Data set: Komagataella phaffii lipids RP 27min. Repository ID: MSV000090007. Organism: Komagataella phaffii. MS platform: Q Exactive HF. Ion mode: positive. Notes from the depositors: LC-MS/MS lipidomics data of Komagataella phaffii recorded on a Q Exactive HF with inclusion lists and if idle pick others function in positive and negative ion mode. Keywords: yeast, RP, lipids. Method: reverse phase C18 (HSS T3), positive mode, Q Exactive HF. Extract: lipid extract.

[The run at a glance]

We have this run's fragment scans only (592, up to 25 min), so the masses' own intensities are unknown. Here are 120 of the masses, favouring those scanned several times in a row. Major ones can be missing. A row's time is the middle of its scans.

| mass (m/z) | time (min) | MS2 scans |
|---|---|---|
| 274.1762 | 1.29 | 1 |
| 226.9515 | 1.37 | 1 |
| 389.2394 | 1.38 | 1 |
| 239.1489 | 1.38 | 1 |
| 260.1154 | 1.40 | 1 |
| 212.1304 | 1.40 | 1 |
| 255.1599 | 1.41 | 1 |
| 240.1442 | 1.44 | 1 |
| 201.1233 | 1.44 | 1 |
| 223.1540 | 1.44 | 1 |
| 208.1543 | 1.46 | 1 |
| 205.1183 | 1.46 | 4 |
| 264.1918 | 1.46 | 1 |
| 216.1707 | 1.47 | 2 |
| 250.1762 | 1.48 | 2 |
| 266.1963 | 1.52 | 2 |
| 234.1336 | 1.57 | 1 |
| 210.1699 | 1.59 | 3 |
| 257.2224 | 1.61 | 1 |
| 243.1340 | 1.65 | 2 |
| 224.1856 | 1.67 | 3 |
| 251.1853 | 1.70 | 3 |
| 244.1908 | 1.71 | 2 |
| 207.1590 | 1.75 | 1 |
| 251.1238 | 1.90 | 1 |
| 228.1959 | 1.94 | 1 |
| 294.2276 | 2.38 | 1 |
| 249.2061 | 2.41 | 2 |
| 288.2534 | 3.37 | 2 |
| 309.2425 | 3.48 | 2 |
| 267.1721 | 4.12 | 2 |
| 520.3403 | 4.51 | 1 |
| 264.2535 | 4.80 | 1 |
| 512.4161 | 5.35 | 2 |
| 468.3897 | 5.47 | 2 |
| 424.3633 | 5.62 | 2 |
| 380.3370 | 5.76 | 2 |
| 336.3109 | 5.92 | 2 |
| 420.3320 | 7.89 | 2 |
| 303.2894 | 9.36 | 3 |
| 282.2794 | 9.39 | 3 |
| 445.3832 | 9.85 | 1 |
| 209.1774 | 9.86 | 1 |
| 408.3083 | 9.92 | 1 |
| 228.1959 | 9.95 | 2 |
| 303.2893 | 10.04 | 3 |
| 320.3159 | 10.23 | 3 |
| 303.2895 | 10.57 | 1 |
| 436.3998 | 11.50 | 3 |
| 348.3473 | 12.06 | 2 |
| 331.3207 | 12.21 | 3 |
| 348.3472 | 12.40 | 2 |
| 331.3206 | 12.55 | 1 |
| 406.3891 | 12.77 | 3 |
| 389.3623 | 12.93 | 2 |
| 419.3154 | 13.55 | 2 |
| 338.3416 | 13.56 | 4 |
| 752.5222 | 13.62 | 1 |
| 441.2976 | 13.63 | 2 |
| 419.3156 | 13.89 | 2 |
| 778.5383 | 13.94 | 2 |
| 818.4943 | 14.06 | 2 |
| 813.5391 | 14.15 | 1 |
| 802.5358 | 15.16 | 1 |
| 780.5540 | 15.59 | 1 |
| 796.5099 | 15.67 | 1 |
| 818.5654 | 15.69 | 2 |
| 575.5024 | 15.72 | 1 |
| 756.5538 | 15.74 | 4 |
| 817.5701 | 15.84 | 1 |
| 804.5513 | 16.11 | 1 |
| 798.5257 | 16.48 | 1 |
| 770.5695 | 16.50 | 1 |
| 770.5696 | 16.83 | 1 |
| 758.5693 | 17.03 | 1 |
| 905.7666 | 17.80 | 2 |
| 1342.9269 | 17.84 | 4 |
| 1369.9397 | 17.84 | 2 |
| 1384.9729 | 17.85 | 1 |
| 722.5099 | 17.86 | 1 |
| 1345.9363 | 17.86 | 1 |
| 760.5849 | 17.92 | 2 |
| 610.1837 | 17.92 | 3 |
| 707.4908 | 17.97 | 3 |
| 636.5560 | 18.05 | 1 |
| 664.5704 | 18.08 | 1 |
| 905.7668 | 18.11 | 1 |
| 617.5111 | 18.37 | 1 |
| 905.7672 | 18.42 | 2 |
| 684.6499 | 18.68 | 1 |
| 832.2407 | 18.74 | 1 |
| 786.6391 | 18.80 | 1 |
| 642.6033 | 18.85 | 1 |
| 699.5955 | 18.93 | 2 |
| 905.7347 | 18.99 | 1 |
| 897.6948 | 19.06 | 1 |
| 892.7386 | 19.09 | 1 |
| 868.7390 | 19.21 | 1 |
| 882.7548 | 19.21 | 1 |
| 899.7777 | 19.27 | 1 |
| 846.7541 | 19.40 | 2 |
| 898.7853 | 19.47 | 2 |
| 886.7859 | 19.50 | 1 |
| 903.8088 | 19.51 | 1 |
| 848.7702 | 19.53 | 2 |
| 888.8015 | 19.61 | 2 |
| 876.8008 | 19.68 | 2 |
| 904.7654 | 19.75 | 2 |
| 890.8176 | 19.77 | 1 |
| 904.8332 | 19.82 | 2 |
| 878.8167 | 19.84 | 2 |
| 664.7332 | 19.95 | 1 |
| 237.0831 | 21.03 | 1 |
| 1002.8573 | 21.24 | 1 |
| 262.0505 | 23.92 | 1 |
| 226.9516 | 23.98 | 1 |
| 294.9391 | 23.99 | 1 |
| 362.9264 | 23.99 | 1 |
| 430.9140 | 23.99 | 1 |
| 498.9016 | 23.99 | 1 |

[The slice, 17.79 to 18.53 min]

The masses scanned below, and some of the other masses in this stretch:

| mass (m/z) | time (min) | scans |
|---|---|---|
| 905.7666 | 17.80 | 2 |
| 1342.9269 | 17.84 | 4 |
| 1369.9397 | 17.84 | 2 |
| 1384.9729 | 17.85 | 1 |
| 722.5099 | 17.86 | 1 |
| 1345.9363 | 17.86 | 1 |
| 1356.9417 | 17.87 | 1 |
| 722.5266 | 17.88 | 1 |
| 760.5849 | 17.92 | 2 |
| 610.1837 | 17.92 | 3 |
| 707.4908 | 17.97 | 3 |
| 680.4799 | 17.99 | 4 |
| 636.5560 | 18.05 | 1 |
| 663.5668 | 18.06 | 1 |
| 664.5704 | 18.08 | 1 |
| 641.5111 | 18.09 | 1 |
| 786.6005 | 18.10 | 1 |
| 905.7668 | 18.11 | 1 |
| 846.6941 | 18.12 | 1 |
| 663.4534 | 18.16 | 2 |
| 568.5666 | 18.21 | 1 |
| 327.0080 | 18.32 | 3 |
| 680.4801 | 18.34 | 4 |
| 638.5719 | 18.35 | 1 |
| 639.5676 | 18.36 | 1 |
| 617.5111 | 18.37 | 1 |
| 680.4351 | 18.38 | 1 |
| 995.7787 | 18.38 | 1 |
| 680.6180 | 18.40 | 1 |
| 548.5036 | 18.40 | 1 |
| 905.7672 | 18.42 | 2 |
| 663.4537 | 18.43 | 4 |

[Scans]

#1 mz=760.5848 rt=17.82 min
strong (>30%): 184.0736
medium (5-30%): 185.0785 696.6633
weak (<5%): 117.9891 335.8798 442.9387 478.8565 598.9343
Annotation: phosphatidylcholine; PC 34:1; C42H82NO8P; [M+H]+.

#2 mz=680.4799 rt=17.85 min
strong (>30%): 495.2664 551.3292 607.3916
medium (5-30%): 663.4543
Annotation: Ion formula probably C42H67NO4P+. This ion alone may not settle the call.

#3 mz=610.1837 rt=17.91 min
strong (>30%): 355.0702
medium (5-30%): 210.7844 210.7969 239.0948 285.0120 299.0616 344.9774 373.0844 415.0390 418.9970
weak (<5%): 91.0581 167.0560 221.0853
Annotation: Reads as siloxane background ion. (p = 0.95)

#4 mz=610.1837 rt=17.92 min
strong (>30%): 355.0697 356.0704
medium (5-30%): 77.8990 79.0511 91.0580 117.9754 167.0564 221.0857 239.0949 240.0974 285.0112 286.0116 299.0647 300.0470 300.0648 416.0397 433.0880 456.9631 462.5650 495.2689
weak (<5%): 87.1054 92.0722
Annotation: Reads as siloxane background ion. (p = 0.95)

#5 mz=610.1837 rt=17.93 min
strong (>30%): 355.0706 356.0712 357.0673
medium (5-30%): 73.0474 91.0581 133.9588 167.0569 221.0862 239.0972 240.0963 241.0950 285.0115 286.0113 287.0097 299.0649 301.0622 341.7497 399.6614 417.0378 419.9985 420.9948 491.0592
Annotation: Reads as siloxane background ion. This scan alone may not settle the call. (p = 0.93)

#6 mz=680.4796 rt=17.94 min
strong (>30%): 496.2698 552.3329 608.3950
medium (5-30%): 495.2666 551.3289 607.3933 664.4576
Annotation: Ion formula probably C42H67NO4P+. This ion alone may not settle the call.

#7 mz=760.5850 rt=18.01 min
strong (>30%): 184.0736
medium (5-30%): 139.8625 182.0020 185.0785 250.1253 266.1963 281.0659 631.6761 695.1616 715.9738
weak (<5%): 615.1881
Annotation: phosphatidylcholine; PC 34:1; C42H82NO8P; [M+H]+.
Fragment ions: m/z 182.0020 C7H5NO3P+; m/z 250.1253 C17H16NO+

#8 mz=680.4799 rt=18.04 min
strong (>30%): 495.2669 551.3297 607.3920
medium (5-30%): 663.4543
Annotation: Ion formula probably C42H67NO4P+. This scan alone may not settle the call.

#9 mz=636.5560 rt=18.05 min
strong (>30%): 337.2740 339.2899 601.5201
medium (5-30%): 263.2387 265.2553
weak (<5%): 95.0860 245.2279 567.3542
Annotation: Ion formula probably C39H74NO5+. This spectrum alone may not be enough to confirm it.

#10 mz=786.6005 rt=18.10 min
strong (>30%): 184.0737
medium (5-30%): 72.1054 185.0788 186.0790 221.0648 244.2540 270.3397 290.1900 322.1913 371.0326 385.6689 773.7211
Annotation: Level 3: PC 36:2 | C44H84NO8P | [M+H]+.
Fragment ions: m/z 290.1900 C14H29NO3P+

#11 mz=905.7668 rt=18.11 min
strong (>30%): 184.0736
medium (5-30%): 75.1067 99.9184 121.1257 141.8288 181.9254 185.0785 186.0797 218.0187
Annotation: Ion formula probably C51H106N2O8P+.

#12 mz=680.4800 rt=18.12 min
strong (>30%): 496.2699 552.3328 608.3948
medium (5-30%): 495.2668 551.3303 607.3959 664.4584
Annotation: Ion formula probably C42H67NO4P+.

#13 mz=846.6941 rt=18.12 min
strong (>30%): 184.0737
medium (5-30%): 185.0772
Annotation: Level 3: PC 40:0 | C48H96NO8P | [M+H]+.

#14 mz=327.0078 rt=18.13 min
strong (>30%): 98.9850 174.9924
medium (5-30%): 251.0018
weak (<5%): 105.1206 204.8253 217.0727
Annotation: Ion formula probably C9H19Cl3O4P+. This spectrum alone may not be enough to confirm it. (p = 0.71)

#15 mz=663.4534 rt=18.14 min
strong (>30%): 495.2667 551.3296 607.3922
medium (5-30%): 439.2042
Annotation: Ion formula C42H64O4P+; adduct and structure open. This scan alone may not settle the call.

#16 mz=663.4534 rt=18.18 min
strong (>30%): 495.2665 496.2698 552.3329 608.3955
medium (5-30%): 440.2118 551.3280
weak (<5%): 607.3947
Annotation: Likely Tris(2,4-di-tert-butylphenyl)phosphate, CC(C)(C)c1ccc(OP(=O)(Oc2ccc(C(C)(C)C)cc2C(C)(C)C)Oc2ccc(C(C)(C)C)cc2C(C)(C)C)c(C(C)(C)C)c1 (C42H63O4P, [M+H]+).

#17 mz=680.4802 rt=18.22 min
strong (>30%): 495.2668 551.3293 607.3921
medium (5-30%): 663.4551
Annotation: Ion formula probably C42H67NO4P+. This scan alone may not settle the call.

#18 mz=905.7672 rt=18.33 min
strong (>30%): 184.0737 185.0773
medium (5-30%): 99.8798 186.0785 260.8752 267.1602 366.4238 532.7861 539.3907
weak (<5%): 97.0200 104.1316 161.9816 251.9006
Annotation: A weak lead: PC 43:0, C51H102NO8P, [M+NH4]+. (p = 0.69)

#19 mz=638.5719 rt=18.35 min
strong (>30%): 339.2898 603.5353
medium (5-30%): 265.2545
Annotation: Ion formula probably C39H76NO5+. This spectrum alone may not be enough to confirm it.

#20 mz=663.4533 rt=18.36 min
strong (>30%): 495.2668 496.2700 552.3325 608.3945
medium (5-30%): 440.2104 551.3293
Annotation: Likely Tris(2,4-di-tert-butylphenyl)phosphate, CC(C)(C)c1ccc(OP(=O)(Oc2ccc(C(C)(C)C)cc2C(C)(C)C)Oc2ccc(C(C)(C)C)cc2C(C)(C)C)c(C(C)(C)C)c1 (C42H63O4P, [M+H]+).

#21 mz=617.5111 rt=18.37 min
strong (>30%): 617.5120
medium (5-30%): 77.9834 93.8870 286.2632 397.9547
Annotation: Reads as inorganic or metal-containing ion. (p = 0.65)

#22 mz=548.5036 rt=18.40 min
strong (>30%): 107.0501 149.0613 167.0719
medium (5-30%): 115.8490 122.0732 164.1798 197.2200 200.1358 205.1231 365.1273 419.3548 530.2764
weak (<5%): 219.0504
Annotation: Likely Irganox 1076, CCCCCCCCCCCCCCCCCCOC(=O)CCc1cc(C(C)(C)C)c(O)c(C(C)(C)C)c1 or a close isomer (C35H62O3, [M+NH4]+). (p = 0.70). Class: Fatty Acyls.
Fragment ions: m/z 107.0501 C7H7O+; m/z 149.0613 C9H9O2+; m/z 167.0719 C9H11O3+; m/z 419.3548 C27H47O3+

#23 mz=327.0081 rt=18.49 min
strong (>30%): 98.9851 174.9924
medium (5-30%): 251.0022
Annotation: Ion formula probably C9H19Cl3O4P+. This spectrum alone may not be enough to confirm it. (p = 0.74)

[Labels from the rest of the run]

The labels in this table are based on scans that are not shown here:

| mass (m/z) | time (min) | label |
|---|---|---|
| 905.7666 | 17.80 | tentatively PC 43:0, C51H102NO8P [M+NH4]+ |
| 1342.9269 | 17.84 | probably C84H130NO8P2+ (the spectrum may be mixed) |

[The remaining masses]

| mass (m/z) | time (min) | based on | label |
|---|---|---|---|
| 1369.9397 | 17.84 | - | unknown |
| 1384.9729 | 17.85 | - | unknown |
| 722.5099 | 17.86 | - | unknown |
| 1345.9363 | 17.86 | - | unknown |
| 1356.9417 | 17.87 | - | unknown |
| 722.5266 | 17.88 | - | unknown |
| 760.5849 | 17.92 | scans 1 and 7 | PC 34:1, C42H82NO8P [M+H]+ |
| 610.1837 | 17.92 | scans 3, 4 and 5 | probably a siloxane background ion |
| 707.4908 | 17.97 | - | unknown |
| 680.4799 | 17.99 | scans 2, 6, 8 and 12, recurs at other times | tentatively C42H67NO4P+ (perhaps background, or a peak's tail) |
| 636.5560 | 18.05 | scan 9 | tentatively C39H74NO5+ |
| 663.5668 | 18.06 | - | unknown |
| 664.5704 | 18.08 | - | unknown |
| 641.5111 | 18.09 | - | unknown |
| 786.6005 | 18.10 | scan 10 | PC 36:2, C44H84NO8P [M+H]+ |
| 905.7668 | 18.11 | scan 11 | tentatively C51H106N2O8P+ |
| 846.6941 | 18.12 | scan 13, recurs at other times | PC 40:0, C48H96NO8P [M+H]+ (perhaps background, or a peak's tail) |
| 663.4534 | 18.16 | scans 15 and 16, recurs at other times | likely Tris(2,4-di-tert-butylphenyl)phosphate, C42H63O4P [M+H]+, usually a lab contaminant (perhaps background, or a peak's tail) |
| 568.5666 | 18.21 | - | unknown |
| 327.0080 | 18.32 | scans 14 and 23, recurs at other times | tentatively C9H19Cl3O4P+ (perhaps background, or a peak's tail) |
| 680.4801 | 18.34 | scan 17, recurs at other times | tentatively C42H67NO4P+ (perhaps background, or a peak's tail) |
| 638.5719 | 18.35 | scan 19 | tentatively C39H76NO5+ |
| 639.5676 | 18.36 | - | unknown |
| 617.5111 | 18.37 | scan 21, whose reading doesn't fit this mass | unknown |
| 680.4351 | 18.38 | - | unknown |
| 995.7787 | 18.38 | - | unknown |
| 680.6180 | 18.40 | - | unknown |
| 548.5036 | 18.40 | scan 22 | likely Irganox 1076 or an isomer, C35H62O3 [M+NH4]+, usually a lab contaminant |
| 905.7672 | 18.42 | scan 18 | tentatively PC 43:0, C51H102NO8P [M+NH4]+ |
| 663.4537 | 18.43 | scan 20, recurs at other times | likely Tris(2,4-di-tert-butylphenyl)phosphate, C42H63O4P [M+H]+, usually a lab contaminant (perhaps background, or a peak's tail) |